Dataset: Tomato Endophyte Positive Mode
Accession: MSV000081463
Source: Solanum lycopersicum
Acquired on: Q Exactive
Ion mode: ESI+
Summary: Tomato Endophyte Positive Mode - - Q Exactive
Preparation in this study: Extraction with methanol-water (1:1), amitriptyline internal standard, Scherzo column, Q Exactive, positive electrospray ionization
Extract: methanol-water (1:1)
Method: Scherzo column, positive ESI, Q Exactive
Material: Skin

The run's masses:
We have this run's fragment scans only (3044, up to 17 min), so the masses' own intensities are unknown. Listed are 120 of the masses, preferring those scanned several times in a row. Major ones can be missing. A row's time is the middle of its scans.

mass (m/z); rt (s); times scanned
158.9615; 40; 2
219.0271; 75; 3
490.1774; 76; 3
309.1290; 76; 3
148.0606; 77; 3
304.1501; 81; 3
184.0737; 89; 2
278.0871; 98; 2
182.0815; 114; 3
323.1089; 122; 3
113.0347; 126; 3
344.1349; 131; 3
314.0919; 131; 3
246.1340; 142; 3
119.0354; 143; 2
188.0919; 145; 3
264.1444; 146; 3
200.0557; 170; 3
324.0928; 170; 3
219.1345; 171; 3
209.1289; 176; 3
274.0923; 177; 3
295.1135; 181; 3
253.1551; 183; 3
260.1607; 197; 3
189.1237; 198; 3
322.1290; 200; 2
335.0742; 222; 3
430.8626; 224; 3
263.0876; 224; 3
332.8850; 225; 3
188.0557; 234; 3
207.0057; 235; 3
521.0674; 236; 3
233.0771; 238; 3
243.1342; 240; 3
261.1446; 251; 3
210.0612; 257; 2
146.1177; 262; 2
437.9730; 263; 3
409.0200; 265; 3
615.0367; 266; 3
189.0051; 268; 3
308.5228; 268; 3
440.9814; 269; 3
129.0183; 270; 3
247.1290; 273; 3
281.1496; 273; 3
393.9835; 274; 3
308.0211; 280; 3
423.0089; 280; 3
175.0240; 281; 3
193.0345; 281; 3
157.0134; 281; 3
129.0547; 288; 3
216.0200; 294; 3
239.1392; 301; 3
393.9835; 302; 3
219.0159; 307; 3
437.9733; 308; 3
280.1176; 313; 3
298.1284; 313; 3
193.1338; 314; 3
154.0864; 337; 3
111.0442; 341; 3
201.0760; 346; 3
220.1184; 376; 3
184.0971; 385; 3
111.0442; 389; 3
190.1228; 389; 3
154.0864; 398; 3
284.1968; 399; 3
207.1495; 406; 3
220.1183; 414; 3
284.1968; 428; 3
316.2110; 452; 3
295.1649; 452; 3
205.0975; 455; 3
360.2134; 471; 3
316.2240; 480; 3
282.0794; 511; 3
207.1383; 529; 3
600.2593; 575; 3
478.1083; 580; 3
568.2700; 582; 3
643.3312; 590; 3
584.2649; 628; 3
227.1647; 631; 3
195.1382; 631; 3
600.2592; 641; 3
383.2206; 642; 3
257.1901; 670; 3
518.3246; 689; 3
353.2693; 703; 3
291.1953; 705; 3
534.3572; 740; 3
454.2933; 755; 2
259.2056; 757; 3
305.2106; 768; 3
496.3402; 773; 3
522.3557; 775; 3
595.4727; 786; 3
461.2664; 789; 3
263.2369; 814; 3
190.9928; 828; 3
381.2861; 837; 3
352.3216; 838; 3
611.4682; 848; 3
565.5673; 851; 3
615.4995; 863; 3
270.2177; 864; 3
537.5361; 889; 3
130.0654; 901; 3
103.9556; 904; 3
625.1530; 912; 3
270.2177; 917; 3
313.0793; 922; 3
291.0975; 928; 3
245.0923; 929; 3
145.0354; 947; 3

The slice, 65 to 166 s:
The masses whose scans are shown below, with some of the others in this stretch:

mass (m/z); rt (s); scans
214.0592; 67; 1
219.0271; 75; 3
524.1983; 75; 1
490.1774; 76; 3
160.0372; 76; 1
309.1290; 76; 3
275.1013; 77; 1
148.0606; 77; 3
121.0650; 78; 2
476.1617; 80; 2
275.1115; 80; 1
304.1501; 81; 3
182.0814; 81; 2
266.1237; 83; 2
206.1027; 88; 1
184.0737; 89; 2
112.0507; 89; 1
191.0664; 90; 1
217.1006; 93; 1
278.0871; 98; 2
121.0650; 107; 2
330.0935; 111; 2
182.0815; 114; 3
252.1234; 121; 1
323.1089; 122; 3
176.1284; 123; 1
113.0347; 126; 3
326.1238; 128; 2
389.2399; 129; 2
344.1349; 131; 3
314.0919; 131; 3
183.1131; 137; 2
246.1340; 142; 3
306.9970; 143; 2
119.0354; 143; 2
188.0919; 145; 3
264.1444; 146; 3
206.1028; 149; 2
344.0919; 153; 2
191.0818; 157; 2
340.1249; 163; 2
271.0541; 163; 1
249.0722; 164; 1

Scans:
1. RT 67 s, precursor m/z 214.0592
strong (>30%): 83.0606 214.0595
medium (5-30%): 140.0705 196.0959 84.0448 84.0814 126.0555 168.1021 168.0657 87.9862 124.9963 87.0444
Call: C6H13KN3O3+; most likely C6H13N3O3 as [M+K]+. No structure assigned. Estimated probability 0.91.
Peak assignments:
83.0606 = C4H7N2+
84.0448 = C4H6NO+
84.0814 = C5H10N+
87.0444 = C4H7O2+
126.0555 = C6H8NO2+
214.0595 = C6H13KN3O3+ (precursor)
Chance of each structure for C6H13N3O3 [M+K]+:
36% Citrulline, NC(=O)NCCCC(N)C(=O)O
64% something else

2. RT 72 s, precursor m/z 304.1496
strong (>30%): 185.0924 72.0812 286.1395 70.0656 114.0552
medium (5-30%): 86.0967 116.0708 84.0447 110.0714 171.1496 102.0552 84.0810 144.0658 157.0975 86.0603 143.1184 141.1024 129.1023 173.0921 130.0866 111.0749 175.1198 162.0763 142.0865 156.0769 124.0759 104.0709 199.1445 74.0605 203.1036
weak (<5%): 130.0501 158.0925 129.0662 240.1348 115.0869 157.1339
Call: C12H22N3O6+; most likely C12H21N3O6 as [M+H]+. No structure assigned. Estimated probability 0.97.
Peak assignments:
70.0656 = C4H8N+
72.0812 = C4H10N+
74.0605 = C3H8NO+
84.0447 = C4H6NO+
84.0810 = C5H10N+
86.0603 = C4H8NO+
86.0967 = C5H12N+
102.0552 = C4H8NO2+
104.0709 = C4H10NO2+
110.0714 = C5H8N3+
114.0552 = C5H8NO2+
115.0869 = C5H11N2O+
116.0708 = C5H10NO2+
124.0759 = C7H10NO+
129.0662 = C5H9N2O2+
129.1023 = C6H13N2O+
130.0501 = C5H8NO3+
130.0866 = C6H12NO2+
141.1024 = C7H13N2O+
142.0865 = C7H12NO2+
143.1184 = C7H15N2O+
144.0658 = C6H10NO3+
156.0769 = C6H10N3O2+
157.0975 = C7H13N2O2+
157.1339 = C8H17N2O+
158.0925 = C6H12N3O2+
162.0763 = C6H12NO4+
171.1496 = C9H19N2O+
173.0921 = C7H13N2O3+
185.0924 = C8H13N2O3+
199.1445 = C10H19N2O2+
203.1036 = C8H15N2O4+
240.1348 = C11H18N3O3+ (CH2O2 + H2O lost)
286.1395 = C12H20N3O5+ (H2O lost)
Chance of each structure for C12H21N3O6 [M+H]+:
48% Nicotianamine, NC(CCNC(CCN1CCC1C(=O)O)C(=O)O)C(=O)O
52% something else

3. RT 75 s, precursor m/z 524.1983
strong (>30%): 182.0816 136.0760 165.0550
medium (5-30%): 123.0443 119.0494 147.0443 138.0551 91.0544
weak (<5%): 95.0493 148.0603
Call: Precursor ion composition C21H34NO14+; no structure assigned.
Peak assignments:
91.0544 = C7H7+
119.0494 = C8H7O+
123.0443 = C7H7O2+
147.0443 = C9H7O2+
165.0550 = C9H9O3+
182.0816 = C9H12NO3+

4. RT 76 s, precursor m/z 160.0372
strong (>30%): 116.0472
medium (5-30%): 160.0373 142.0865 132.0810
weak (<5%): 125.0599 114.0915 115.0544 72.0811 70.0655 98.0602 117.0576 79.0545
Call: C7H7NNaO2+; most likely C7H7NO2 as [M+Na]+. No structure assigned. Estimated probability 0.96.
Peak assignments:
116.0472 = C6H7NNa+ (CO2 lost)
160.0373 = C7H7NNaO2+ (precursor)
Chance of each structure for C7H7NO2 [M+Na]+:
12% 2-Pyridylacetic acid, O=C(O)Cc1ccccn1
6% 6-methylpyridine-2-carboxylic acid, Cc1cccc(C(=O)O)n1
82% something else

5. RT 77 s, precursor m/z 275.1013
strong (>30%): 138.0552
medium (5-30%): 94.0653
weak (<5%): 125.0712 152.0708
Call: Ion formula C14H15N2O4+; adduct and structure open. Estimated probability 1.00.
Peak assignments:
94.0653 = C6H8N+
125.0712 = C6H9N2O+
138.0552 = C7H8NO2+

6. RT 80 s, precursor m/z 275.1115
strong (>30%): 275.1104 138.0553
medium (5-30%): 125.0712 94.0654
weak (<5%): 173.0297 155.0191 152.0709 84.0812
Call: Ion formula C11H16N4NaO3+; adduct and structure open. This ion alone may not settle the call. Estimated probability 0.91.
Peak assignments:
94.0654 = C6H8N+
125.0712 = C6H9N2O+
138.0553 = C7H8NO2+
275.1104 = C11H16N4NaO3+ (precursor)

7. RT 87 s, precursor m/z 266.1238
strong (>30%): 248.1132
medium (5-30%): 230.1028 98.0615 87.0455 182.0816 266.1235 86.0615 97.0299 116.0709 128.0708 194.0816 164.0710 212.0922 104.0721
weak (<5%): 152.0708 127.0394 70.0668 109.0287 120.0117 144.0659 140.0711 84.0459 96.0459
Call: Ion formula C10H20NO7+; adduct and structure open. Estimated probability 1.00. Class: Carboxylic acids and derivatives.
Peak assignments:
116.0709 = C5H10NO2+
128.0708 = C6H10NO2+
152.0708 = C8H10NO2+
164.0710 = C9H10NO2+
182.0816 = C9H12NO3+
194.0816 = C10H12NO3+
212.0922 = C10H14NO4+ (3 H2O lost)
230.1028 = C10H16NO5+ (2 H2O lost)
248.1132 = C10H18NO6+ (H2O lost)
266.1235 = C10H20NO7+ (precursor)

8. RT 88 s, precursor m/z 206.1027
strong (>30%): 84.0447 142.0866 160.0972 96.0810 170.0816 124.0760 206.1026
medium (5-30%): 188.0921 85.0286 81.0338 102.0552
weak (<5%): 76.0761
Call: C8H16NO5+; most likely C8H15NO5 as [M+H]+. No structure assigned. Estimated probability 0.99. Class: Carboxylic acids and derivatives.
Peak assignments:
81.0338 = C5H5O+
84.0447 = C4H6NO+
85.0286 = C4H5O2+
96.0810 = C6H10N+
102.0552 = C4H8NO2+
124.0760 = C7H10NO+
142.0866 = C7H12NO2+ (CH2O2 + H2O lost)
160.0972 = C7H14NO3+ (CH2O2 lost)
170.0816 = C8H12NO3+ (2 H2O lost)
188.0921 = C8H14NO4+ (H2O lost)
206.1026 = C8H16NO5+ (precursor)

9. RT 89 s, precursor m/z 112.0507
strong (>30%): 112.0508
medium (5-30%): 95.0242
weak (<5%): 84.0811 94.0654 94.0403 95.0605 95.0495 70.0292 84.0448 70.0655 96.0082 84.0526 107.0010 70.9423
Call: C4H6N3O+; most likely C4H5N3O as [M+H]+. No structure assigned. Estimated probability 0.99. Class: Diazines.
Peak assignments:
70.0292 = C3H4NO+ (CH2N2 lost)
94.0403 = C4H4N3+ (H2O lost)
95.0242 = C4H3N2O+ (NH3 lost)
112.0508 = C4H6N3O+ (precursor)
Chance of each structure for C4H5N3O [M+H]+:
17% Cytosine, N=c1ccnc(O)[nH]1
17% Isocytosine, Nc1nc(=O)cc[nH]1
66% something else

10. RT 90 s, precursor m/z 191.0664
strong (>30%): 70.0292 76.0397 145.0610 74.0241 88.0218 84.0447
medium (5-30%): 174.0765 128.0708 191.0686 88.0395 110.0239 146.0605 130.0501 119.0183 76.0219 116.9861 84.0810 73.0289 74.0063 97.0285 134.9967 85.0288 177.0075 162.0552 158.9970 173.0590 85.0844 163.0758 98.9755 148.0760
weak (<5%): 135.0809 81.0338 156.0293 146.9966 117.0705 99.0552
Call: Ion formula C6H11N2O5+; adduct and structure open. May be an in-source fragment. Estimated probability 1.00.
Peak assignments:
70.0292 = C3H4NO+
73.0289 = C3H5O2+
74.0241 = C2H4NO2+
76.0397 = C2H6NO2+
81.0338 = C5H5O+
84.0447 = C4H6NO+
84.0810 = C5H10N+
85.0288 = C4H5O2+
88.0395 = C3H6NO2+
97.0285 = C5H5O2+ (CH6N2O3 lost)
99.0552 = C4H7N2O+ (C2H4O4 lost)
110.0239 = C5H4NO2+
130.0501 = C5H8NO3+ (CH3NO2 lost)
145.0610 = C5H9N2O3+ (CH2O2 lost)
156.0293 = C6H6NO4+ (H2O + NH3 lost)
191.0686 = C6H11N2O5+ (precursor)

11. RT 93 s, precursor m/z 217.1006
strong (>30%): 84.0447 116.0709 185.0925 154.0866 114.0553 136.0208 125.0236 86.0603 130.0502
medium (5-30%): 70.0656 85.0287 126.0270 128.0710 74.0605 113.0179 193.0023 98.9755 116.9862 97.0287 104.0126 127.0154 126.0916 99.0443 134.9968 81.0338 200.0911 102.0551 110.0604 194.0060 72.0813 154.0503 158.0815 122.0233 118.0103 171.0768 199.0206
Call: Low-mass fragments fit 154.0866 C8H12NO2+, 128.0710 C6H10NO2+, 126.0916 C7H12NO+, 116.0709 C5H10NO2+, 114.0553 C5H8NO2+, 110.0604 C6H8NO+, 102.0551 C4H8NO2+, 99.0443 C5H7O2+, 97.0287 C5H5O2+, 86.0603 C4H8NO+, 85.0287 C4H5O2+, 84.0447 C4H6NO+, 81.0338 C5H5O+, 74.0605 C3H8NO+, 72.0813 C4H10N+, 70.0656 C4H8N+. Possible markers: 84.0447 (glutamate or glutamine fragment), 70.0656 (proline immonium).

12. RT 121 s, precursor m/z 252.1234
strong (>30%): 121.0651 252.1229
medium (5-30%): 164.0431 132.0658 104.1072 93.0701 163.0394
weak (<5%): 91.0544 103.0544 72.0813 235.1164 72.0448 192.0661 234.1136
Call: Ion formula C13H18NO4+; adduct and structure open. Estimated probability 0.99.
Peak assignments:
93.0701 = C7H9+
104.1072 = C5H14NO+
121.0651 = C8H9O+
132.0658 = C5H10NO3+
163.0394 = C9H7O3+ (C4H11NO lost)
252.1229 = C13H18NO4+ (precursor)

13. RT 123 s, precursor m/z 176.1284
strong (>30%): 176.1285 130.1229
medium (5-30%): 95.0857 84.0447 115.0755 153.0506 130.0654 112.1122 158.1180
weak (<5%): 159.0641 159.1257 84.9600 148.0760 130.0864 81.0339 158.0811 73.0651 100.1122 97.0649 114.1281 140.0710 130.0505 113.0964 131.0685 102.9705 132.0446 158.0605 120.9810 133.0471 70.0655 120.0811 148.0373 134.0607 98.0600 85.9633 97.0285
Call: C8H18NO3+; most likely C8H17NO3 as [M+H]+. No structure assigned. Estimated probability 0.93.
Peak assignments:
73.0651 = C4H9O+
81.0339 = C5H5O+
84.0447 = C4H6NO+
95.0857 = C7H11+
97.0649 = C6H9O+
100.1122 = C6H14N+ (C2H4O3 lost)
112.1122 = C7H14N+ (CH2O2 + H2O lost)
113.0964 = C7H13O+ (CH5NO2 lost)
114.1281 = C7H16N+ (CH2O3 lost)
115.0755 = C6H11O2+ (C2H7NO lost)
130.0864 = C6H12NO2+ (C2H6O lost)
130.1229 = C7H16NO+ (CH2O2 lost)
158.1180 = C8H16NO2+ (H2O lost)
176.1285 = C8H18NO3+ (precursor)

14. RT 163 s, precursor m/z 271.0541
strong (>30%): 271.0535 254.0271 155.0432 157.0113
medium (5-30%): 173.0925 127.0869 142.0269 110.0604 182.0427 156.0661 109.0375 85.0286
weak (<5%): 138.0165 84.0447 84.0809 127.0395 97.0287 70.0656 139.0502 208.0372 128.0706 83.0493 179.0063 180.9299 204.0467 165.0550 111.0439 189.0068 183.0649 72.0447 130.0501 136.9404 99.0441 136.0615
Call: C8H12N2NaO7+; most likely C8H12N2O7 as [M+Na]+. No structure assigned. Estimated probability 0.96. Class: Carboxylic acids and derivatives.
Peak assignments:
70.0656 = C4H8N+
84.0447 = C4H6NO+
84.0809 = C5H10N+
85.0286 = C4H5O2+
97.0287 = C5H5O2+
109.0375 = C3H6N2NaO+
110.0604 = C6H8NO+
127.0395 = C6H7O3+
138.0165 = C4H5NNaO3+
155.0432 = C4H8N2NaO3+
156.0661 = C7H10NO3+
157.0113 = C4H6NaO5+
182.0427 = C6H9NNaO4+ (C2H3NO3 lost)
254.0271 = C8H9NNaO7+ (NH3 lost)
271.0535 = C8H12N2NaO7+ (precursor)
Chance of each structure for C8H12N2O7 [M+Na]+:
8% NC(=O)CC(NC(=O)COCC(=O)O)C(=O)O (in silico)
5% NC(=O)CC(NC(=O)C(O)CC(=O)O)C(=O)O (in silico)
87% something else

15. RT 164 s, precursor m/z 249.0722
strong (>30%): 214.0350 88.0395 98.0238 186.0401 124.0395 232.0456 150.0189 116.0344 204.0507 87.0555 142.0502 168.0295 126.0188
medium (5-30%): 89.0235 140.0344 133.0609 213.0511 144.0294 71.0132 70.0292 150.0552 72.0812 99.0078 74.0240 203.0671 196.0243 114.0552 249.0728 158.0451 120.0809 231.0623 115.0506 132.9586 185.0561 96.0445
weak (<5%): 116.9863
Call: Elutes with scan 14, and together they fit one molecule, C8H12N2O7, as [M+Na]+ there and [M+H]+ here. That would make the ion C8H13N2O7+.
Peak assignments:
70.0292 = C3H4NO+
71.0132 = C3H3O2+
72.0812 = C4H10N+
74.0240 = C2H4NO2+
87.0555 = C3H7N2O+
88.0395 = C3H6NO2+
89.0235 = C3H5O3+
96.0445 = C5H6NO+
98.0238 = C4H4NO2+
99.0078 = C4H3O3+
114.0552 = C5H8NO2+
115.0506 = C4H7N2O2+
116.0344 = C4H6NO3+
124.0395 = C6H6NO2+
126.0188 = C5H4NO3+
133.0609 = C4H9N2O3+
140.0344 = C6H6NO3+
142.0502 = C6H8NO3+
144.0294 = C5H6NO4+
150.0189 = C7H4NO3+
158.0451 = C6H8NO4+ (C2H5NO3 lost)
168.0295 = C7H6NO4+
185.0561 = C7H9N2O4+ (CH2O2 + H2O lost)
186.0401 = C7H8NO5+ (CH5NO2 lost)
196.0243 = C8H6NO5+ (2 H2O + NH3 lost)
203.0671 = C7H11N2O5+ (CH2O2 lost)
204.0507 = C7H10NO6+ (CH3NO lost)
213.0511 = C8H9N2O5+ (2 H2O lost)
214.0350 = C8H8NO6+ (H2O + NH3 lost)
231.0623 = C8H11N2O6+ (H2O lost)
232.0456 = C8H10NO7+ (NH3 lost)
249.0728 = C8H13N2O7+ (precursor)
Chance of each structure for C8H12N2O7 [M+H]+:
20% NC(=O)CC(NC(=O)C(O)CC(=O)O)C(=O)O (in silico)
6% Aspartyl-Aspartate, NC(CC(=O)O)C(=O)NC(CC(=O)O)C(=O)O
74% something else

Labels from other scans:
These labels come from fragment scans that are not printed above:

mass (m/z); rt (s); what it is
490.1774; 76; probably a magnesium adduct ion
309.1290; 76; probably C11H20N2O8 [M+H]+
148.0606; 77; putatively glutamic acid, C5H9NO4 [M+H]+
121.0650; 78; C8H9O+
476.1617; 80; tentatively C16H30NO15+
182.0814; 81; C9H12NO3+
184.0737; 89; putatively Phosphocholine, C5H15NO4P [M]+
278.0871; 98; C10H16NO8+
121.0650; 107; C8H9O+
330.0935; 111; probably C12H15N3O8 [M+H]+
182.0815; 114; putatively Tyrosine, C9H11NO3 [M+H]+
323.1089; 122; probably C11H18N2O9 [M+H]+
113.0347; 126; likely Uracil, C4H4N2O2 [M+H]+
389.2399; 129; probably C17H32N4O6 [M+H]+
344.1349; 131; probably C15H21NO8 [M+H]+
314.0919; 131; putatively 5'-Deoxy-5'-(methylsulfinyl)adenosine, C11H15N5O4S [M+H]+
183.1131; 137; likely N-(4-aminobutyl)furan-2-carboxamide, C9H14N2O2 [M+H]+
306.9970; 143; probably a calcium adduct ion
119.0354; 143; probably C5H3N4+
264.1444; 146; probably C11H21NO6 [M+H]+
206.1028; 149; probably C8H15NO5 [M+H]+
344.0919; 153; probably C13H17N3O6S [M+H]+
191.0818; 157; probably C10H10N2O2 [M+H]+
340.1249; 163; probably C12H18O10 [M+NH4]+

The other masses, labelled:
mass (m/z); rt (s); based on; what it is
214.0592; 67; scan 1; probably C6H13N3O3 [M+K]+
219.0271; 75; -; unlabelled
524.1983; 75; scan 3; C21H34NO14+
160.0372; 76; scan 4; probably C7H7NO2 [M+Na]+
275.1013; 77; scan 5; C14H15N2O4+
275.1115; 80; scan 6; probably C11H16N4NaO3+
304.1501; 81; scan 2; probably C12H21N3O6 [M+H]+
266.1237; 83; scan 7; C10H20NO7+
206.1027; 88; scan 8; probably C8H15NO5 [M+H]+
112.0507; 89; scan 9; probably C4H5N3O [M+H]+
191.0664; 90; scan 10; C6H11N2O5+
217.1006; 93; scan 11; unlabelled
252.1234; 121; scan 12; C13H18NO4+
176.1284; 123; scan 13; probably C8H17NO3 [M+H]+
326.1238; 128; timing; probably [M+H-H2O]+ of the molecule that gives 344.1349 (C15H21NO8)
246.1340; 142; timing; probably [M+H-H2O]+ of the molecule that gives 264.1444 (C11H21NO6)
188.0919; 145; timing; probably [M+H-H2O]+ of the molecule that gives 206.1028 (C8H15NO5)
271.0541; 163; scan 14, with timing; probably [M+Na]+ of the molecule that gives 249.0722 (C8H12N2O7)
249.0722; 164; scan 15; probably C8H12N2O7 [M+H]+

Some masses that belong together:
- At 131 s, 2 masses probably come from one molecule, C15H21NO8: 344.1349 [M+H]+ and 326.1238 [M+H-H2O]+.
- At 146 s, 2 masses probably come from one molecule, C11H21NO6: 264.1444 [M+H]+ and 246.1340 [M+H-H2O]+.
- At 149 s, 2 masses probably come from one molecule, C8H15NO5: 206.1028 [M+H]+ and 188.0919 [M+H-H2O]+.
- At 164 s, 2 masses probably come from one molecule, C8H12N2O7: 249.0722 [M+H]+ and 271.0541 [M+Na]+.